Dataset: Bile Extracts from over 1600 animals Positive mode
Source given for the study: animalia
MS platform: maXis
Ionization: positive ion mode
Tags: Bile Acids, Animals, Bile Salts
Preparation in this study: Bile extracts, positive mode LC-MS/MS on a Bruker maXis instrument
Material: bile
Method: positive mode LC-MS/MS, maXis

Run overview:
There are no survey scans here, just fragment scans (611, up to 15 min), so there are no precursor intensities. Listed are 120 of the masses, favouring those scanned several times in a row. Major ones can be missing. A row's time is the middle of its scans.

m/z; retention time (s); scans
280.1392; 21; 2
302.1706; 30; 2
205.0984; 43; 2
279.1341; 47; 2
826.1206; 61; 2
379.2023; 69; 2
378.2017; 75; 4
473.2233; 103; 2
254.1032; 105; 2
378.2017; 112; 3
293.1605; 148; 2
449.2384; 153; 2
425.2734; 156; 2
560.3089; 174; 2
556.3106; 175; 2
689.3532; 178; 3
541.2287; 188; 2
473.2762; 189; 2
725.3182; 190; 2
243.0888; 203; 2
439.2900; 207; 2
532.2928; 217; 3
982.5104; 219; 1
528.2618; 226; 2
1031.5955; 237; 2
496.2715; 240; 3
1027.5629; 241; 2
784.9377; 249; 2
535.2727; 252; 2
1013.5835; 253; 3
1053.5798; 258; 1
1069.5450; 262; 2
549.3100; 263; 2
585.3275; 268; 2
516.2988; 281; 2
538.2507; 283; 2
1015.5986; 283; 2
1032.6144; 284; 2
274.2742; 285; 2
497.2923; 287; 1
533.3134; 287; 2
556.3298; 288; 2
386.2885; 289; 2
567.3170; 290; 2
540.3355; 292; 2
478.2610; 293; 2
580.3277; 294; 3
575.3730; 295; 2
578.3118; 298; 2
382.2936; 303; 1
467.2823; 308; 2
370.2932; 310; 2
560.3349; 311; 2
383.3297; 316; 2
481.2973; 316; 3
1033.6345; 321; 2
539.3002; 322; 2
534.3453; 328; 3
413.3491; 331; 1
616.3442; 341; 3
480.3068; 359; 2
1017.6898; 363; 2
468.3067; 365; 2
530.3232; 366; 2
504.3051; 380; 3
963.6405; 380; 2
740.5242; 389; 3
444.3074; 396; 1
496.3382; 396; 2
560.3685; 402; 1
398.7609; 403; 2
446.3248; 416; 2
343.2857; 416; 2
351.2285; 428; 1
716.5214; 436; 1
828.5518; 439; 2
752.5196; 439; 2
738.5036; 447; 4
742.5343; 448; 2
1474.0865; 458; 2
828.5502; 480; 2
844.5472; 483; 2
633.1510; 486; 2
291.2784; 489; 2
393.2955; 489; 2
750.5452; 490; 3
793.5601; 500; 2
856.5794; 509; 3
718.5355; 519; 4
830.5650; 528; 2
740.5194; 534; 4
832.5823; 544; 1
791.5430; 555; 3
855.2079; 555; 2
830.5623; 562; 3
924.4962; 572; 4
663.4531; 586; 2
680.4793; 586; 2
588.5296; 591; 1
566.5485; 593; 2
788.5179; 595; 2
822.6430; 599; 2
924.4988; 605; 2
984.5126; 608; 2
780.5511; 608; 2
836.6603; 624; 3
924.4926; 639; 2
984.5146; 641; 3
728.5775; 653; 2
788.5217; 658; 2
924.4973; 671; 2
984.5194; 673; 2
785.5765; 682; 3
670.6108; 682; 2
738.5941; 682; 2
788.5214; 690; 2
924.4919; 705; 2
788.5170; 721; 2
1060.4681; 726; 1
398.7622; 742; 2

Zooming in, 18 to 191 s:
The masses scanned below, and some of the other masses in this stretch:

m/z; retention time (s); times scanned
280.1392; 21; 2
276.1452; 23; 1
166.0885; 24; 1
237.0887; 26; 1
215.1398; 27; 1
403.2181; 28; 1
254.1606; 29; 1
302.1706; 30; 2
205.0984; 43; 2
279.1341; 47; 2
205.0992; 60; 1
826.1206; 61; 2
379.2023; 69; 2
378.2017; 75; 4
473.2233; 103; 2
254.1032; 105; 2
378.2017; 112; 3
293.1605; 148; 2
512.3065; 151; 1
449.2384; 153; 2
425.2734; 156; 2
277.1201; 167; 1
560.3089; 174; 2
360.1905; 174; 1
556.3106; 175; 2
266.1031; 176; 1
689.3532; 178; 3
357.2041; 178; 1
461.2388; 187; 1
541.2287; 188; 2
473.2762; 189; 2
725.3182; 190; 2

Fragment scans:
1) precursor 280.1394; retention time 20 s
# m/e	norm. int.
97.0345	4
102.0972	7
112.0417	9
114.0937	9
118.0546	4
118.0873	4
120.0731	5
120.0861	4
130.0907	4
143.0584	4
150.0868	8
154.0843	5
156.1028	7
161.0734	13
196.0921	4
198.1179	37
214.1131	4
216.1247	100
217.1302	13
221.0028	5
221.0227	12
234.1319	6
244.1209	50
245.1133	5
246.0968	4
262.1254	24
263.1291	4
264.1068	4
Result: Best ion formula, uncertain: C11H22NO7+. This scan alone may not settle the call.

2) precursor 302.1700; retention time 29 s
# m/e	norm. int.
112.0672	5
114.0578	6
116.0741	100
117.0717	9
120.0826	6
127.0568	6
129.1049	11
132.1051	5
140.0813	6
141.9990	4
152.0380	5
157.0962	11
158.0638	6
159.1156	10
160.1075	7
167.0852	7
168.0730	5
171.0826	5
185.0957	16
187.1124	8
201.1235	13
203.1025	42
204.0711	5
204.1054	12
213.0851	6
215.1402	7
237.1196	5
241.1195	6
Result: C13H24N3O5+; most likely C13H23N3O5 as [M+H]+. No structure assigned. Some main peaks are unassigned, so the spectrum may be mixed.

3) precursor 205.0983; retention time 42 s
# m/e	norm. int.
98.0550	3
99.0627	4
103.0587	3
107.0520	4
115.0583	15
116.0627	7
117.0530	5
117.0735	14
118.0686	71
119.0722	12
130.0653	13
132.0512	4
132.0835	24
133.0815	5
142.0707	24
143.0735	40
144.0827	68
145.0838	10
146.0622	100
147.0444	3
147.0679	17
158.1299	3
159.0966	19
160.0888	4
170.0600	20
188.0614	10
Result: Best ion formula, uncertain: C11H13N2O2+. This scan alone may not settle the call. Some main peaks are unassigned, so the spectrum may be mixed.

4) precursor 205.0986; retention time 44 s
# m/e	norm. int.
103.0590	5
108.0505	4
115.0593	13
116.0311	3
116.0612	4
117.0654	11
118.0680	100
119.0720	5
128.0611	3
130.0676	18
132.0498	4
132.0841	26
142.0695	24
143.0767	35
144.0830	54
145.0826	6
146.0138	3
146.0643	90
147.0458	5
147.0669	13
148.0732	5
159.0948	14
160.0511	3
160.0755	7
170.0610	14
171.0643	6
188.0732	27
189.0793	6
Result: Best ion formula, uncertain: C11H13N2O2+. This scan alone may not settle the call. Some main peaks are unassigned, so the spectrum may be mixed.

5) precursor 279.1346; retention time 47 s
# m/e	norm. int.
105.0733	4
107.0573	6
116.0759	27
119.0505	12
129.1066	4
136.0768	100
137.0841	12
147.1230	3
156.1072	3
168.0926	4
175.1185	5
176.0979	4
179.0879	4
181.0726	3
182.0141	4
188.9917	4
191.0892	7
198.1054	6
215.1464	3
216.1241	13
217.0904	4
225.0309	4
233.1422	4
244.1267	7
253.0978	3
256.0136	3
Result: C14H19N2O4+; most likely C14H18N2O4 as [M+H]+. No structure assigned. Confidence 0.83.
Annotated peaks:
  136.0768 = C8H10NO+
  119.0505 = C8H7O+

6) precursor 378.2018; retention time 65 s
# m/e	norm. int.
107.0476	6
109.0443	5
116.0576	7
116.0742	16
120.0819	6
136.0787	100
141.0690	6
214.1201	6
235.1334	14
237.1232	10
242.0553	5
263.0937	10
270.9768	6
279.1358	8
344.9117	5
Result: Best ion formula, uncertain: C19H28N3O5+. This spectrum alone may not be enough to confirm it. Some main peaks are unassigned, so the spectrum may be mixed.

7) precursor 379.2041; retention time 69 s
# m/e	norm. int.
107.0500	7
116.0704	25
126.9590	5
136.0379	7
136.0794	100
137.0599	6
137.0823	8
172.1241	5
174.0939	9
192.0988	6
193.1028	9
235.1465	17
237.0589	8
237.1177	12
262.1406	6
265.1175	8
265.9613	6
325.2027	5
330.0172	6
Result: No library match. Tentative formulas, best first: C20H31N2O3S+ 0.16. Fragments with one fitting formula: 116.0704 C5H10NO2+.

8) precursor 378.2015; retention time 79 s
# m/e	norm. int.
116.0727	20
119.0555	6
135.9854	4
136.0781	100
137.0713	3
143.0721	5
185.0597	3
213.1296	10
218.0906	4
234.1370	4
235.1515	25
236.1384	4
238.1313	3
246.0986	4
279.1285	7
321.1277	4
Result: Composition C19H28N3O5+; not identified further. Some main peaks are unassigned, so the spectrum may be mixed.

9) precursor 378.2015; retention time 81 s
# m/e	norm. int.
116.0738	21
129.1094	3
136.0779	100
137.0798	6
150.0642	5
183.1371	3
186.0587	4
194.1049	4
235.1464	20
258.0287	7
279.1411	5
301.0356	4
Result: Best ion formula, uncertain: C19H28N3O5+. This spectrum alone may not be enough to confirm it. Some main peaks are unassigned, so the spectrum may be mixed.

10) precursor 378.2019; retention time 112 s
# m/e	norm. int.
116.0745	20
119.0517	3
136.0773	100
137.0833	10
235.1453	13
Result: [M+H]+ of C19H27N3O5; probably Tyr-Val-Pro, CC(C)C(NC(=O)C(N)Cc1ccc(O)cc1)C(=O)N1CCCC1C(=O)O or a near isomer. Confidence 0.79.
Annotated peaks:
  235.1453 = C13H19N2O2+
  136.0773 = C8H10NO+

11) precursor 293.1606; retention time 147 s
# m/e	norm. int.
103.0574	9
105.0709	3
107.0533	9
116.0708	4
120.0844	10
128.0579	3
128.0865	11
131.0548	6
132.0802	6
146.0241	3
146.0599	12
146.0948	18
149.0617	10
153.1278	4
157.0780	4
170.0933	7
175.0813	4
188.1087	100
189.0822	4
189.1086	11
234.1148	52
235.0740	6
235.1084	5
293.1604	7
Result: C14H21N4O3+; most likely C14H20N4O3 as [M+H]+. No structure assigned. Confidence 0.83. Class: Carboxylic acids and derivatives.
Annotated peaks:
  293.1604 = precursor
  235.1084 = C12H15N2O3+ (loss of C2H6N2)
  234.1148 = C13H16NO3+ (loss of CH5N3)
  188.1087 = C12H14NO+
  170.0933 = C7H12N3O2+
  146.0599 = C9H8NO+
  132.0802 = C9H10N+
  116.0708 = C5H10NO2+
Ranked candidates for C14H20N4O3 [M+H]+:
  N=C(N)NCCCC(=O)NC(Cc1ccccc1)C(=O)O (in silico): 16%
  not listed: 84%

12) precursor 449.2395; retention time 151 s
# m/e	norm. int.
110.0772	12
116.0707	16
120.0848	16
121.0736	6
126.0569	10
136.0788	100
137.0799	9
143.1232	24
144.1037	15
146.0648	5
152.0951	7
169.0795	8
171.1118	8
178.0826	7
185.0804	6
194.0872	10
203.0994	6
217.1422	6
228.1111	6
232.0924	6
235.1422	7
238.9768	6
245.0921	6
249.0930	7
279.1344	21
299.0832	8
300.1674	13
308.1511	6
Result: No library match. Formula: undetermined. Fragments with one fitting formula: 144.1037 C7H14NO2+, 116.0707 C5H10NO2+.

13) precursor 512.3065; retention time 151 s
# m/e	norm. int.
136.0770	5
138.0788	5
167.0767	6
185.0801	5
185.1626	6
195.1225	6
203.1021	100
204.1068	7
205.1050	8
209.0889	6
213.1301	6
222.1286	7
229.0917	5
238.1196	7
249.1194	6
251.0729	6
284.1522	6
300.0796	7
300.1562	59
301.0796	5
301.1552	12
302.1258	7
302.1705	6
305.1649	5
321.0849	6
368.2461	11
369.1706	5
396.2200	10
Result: C24H42N5O7+; most likely C24H41N5O7 as [M+H]+. No structure assigned. This scan alone may not settle the call. Confidence 0.78.
Annotated peaks:
  302.1258 = C13H20NO7+
  301.0796 = C10H13N4O7+
  300.1562 = C13H22N3O5+
  284.1522 = C14H22NO5+
  251.0729 = C16H11O3+
  249.1194 = C8H17N4O5+
  238.1196 = C11H16N3O3+
  222.1286 = C16H16N+
  209.0889 = C5H13N4O5+
  195.1225 = C8H19O5+
  138.0788 = C5H8N5+
  136.0770 = C8H10NO+
Ranked candidates for C24H41N5O7 [M+H]+:
  CC(C)CC(N)C(=O)NC(C(=O)N1CCCC1C(=O)N1CCCC1C(=O)NC(CO)C(=O)O)C(C)C (in silico): 5%
  CCC(C)C(N)C(=O)NC(C(=O)N1CCCC1C(=O)N1CCCC1C(=O)NC(CO)C(=O)O)C(C)C (in silico): 5%
  not listed: 90%

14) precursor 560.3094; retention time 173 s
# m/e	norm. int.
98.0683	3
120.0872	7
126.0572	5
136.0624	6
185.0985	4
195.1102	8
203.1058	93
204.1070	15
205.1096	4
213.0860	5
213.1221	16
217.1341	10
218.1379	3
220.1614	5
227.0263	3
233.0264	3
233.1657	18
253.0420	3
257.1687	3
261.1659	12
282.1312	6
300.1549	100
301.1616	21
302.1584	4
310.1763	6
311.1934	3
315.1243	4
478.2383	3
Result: C28H42N5O7+; most likely C28H41N5O7 as [M+H]+. No structure assigned. Confidence 0.95. Class: Polypeptides.
Annotated peaks:
  310.1763 = C15H24N3O4+
  301.1616 = C22H21O+
  282.1312 = C9H20N3O7+
  261.1659 = C20H21+
  233.1657 = C14H21N2O+
  217.1341 = C13H17N2O+
  195.1102 = C5H15N4O4+
  136.0624 = C5H6N5+
Ranked candidates for C28H41N5O7 [M+H]+:
  CCC(C)C(NC(=O)C(N)Cc1ccccc1)C(=O)N1CCCC1C(=O)N1CCCC1C(=O)NC(CO)C(=O)O (in silico): 9%
  CCC(C)C(N)C(=O)NC(Cc1ccccc1)C(=O)N1CCCC1C(=O)N1CCCC1C(=O)NC(CO)C(=O)O (in silico): 7%
  CC(C)CC(NC(=O)C(N)Cc1ccccc1)C(=O)N1CCCC1C(=O)N1CCCC1C(=O)NC(CO)C(=O)O (in silico): 3%
  not listed: 81%

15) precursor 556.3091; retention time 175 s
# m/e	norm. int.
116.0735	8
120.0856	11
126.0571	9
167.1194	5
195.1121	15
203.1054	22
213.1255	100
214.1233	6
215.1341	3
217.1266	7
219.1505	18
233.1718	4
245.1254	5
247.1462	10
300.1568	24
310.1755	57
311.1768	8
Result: C29H42N5O6+; most likely C29H41N5O6 as [M+H]+. No structure assigned. Confidence 0.93. Class: Polypeptides.
Annotated peaks:
  300.1568 = C13H22N3O5+
  247.1462 = C14H19N2O2+
  245.1254 = C9H17N4O4+
  219.1505 = C13H19N2O+
  214.1233 = C14H16NO+
  213.1255 = C10H17N2O3+
  167.1194 = C9H15N2O+
Ranked candidates for C29H41N5O6 [M+H]+:
  CC(C)C(NC(=O)C(N)Cc1ccccc1)C(=O)N1CCCC1C(=O)N1CCCC1C(=O)N1CCCC1C(=O)O (in silico): 10%
  CC(C)C(N)C(=O)NC(Cc1ccccc1)C(=O)N1CCCC1C(=O)N1CCCC1C(=O)N1CCCC1C(=O)O (in silico): 4%
  not listed: 86%

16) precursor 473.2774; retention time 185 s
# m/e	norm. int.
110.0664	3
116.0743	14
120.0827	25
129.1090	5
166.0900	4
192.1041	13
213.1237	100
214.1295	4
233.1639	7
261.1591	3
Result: C25H37N4O5+; most likely C25H36N4O5 as [M+H]+. No structure assigned. Confidence 0.93.
Annotated peaks:
  233.1639 = C14H21N2O+
  213.1237 = C10H17N2O3+
  192.1041 = C11H14NO2+
Ranked candidates for C25H36N4O5 [M+H]+:
  Ile-Phe-Pro-Pro, CCC(C)C(N)C(=O)NC(Cc1ccccc1)C(=O)N1CCCC1C(=O)N1CCCC1C(=O)O: 11%
  CCC(C)C(NC(=O)C(N)Cc1ccccc1)C(=O)N1CCCC1C(=O)N1CCCC1C(=O)O (in silico): 11%
  CC(C)CC(NC(=O)C(N)Cc1ccccc1)C(=O)N1CCCC1C(=O)N1CCCC1C(=O)O (in silico): 9%
  not listed: 69%

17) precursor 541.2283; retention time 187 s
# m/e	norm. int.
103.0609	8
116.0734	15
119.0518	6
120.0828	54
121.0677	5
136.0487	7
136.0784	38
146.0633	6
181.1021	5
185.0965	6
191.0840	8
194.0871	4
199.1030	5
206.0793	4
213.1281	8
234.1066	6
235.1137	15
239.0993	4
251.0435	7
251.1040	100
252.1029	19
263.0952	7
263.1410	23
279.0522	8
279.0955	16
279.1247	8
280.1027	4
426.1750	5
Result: Best ion formula, uncertain: C27H33N4O8+. Confidence 0.79.
Annotated peaks:
  280.1027 = C10H18NO8+
  279.0955 = C8H15N4O7+
  263.1410 = C14H19N2O3+
  252.1029 = C16H14NO2+
  251.1040 = C12H15N2O4+
  239.0993 = C6H15N4O6+
  235.1137 = C17H15O+
  213.1281 = C15H17O+
  199.1030 = C4H15N4O5+
  185.0965 = C13H13O+
  181.1021 = C14H13+
Ranked candidates for C27H32N4O8 [M+H]+:
  NC(CC(=O)O)C(=O)NC(Cc1ccc(O)cc1)C(=O)NC(Cc1ccccc1)C(=O)N1CCCC1C(=O)O (in silico): 11%
  NC(CC(=O)O)C(=O)NC(Cc1ccc(O)cc1)C(=O)N1CCCC1C(=O)NC(Cc1ccccc1)C(=O)O (in silico): 4%
  not listed: 85%

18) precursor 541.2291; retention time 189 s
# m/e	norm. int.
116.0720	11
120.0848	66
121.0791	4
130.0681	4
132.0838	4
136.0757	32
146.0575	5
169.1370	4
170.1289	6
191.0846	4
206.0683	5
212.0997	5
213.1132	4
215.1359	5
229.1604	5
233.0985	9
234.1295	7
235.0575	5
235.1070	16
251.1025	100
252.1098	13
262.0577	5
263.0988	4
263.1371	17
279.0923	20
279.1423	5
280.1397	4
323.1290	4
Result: Best ion formula, uncertain: C27H33N4O8+. Confidence 0.56.
Annotated peaks:
  323.1290 = C20H19O4+
  280.1397 = C11H22NO7+
  262.0577 = C9H12NO8+
  252.1098 = C9H18NO7+
  251.1025 = C12H15N2O4+
  235.1070 = C12H15N2O3+
  235.0575 = C7H11N2O7+
  234.1295 = C17H16N+
  233.0985 = C17H13O+
  229.1604 = C16H21O+
  191.0846 = C15H11+
  170.1289 = C8H16N3O+
  136.0757 = C8H10NO+
  116.0720 = C5H10NO2+
Ranked candidates for C27H32N4O8 [M+H]+:
  NC(CC(=O)O)C(=O)NC(Cc1ccc(O)cc1)C(=O)NC(Cc1ccccc1)C(=O)N1CCCC1C(=O)O (in silico): 10%
  not listed: 90%

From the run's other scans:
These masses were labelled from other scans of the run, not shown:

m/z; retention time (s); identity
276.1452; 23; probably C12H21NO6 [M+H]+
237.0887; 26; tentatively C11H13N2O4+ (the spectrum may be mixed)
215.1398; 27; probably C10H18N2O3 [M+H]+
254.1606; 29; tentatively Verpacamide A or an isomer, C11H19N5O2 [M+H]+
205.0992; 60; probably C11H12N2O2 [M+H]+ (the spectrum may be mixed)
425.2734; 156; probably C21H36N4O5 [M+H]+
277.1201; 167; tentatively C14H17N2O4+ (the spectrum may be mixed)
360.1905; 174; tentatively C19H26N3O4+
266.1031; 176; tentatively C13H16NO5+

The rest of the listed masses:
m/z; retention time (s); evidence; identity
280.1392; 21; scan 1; tentatively C11H22NO7+
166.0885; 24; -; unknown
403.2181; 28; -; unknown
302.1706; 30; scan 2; probably C13H23N3O5 [M+H]+ (the spectrum may be mixed)
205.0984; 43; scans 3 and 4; tentatively C11H13N2O2+ (the spectrum may be mixed)
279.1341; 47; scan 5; probably C14H18N2O4 [M+H]+
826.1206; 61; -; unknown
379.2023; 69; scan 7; unknown
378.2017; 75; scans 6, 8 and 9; tentatively C19H28N3O5+ (the spectrum may be mixed)
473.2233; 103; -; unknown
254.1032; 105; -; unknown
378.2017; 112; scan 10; likely Tyr-Val-Pro or an isomer, C19H27N3O5 [M+H]+
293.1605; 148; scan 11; probably C14H20N4O3 [M+H]+
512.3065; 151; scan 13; probably C24H41N5O7 [M+H]+
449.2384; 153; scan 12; unknown
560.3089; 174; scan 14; probably C28H41N5O7 [M+H]+
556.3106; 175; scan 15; probably C29H41N5O6 [M+H]+
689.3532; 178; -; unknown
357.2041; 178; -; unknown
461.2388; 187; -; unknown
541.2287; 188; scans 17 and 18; tentatively C27H33N4O8+
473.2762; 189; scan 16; probably C25H36N4O5 [M+H]+
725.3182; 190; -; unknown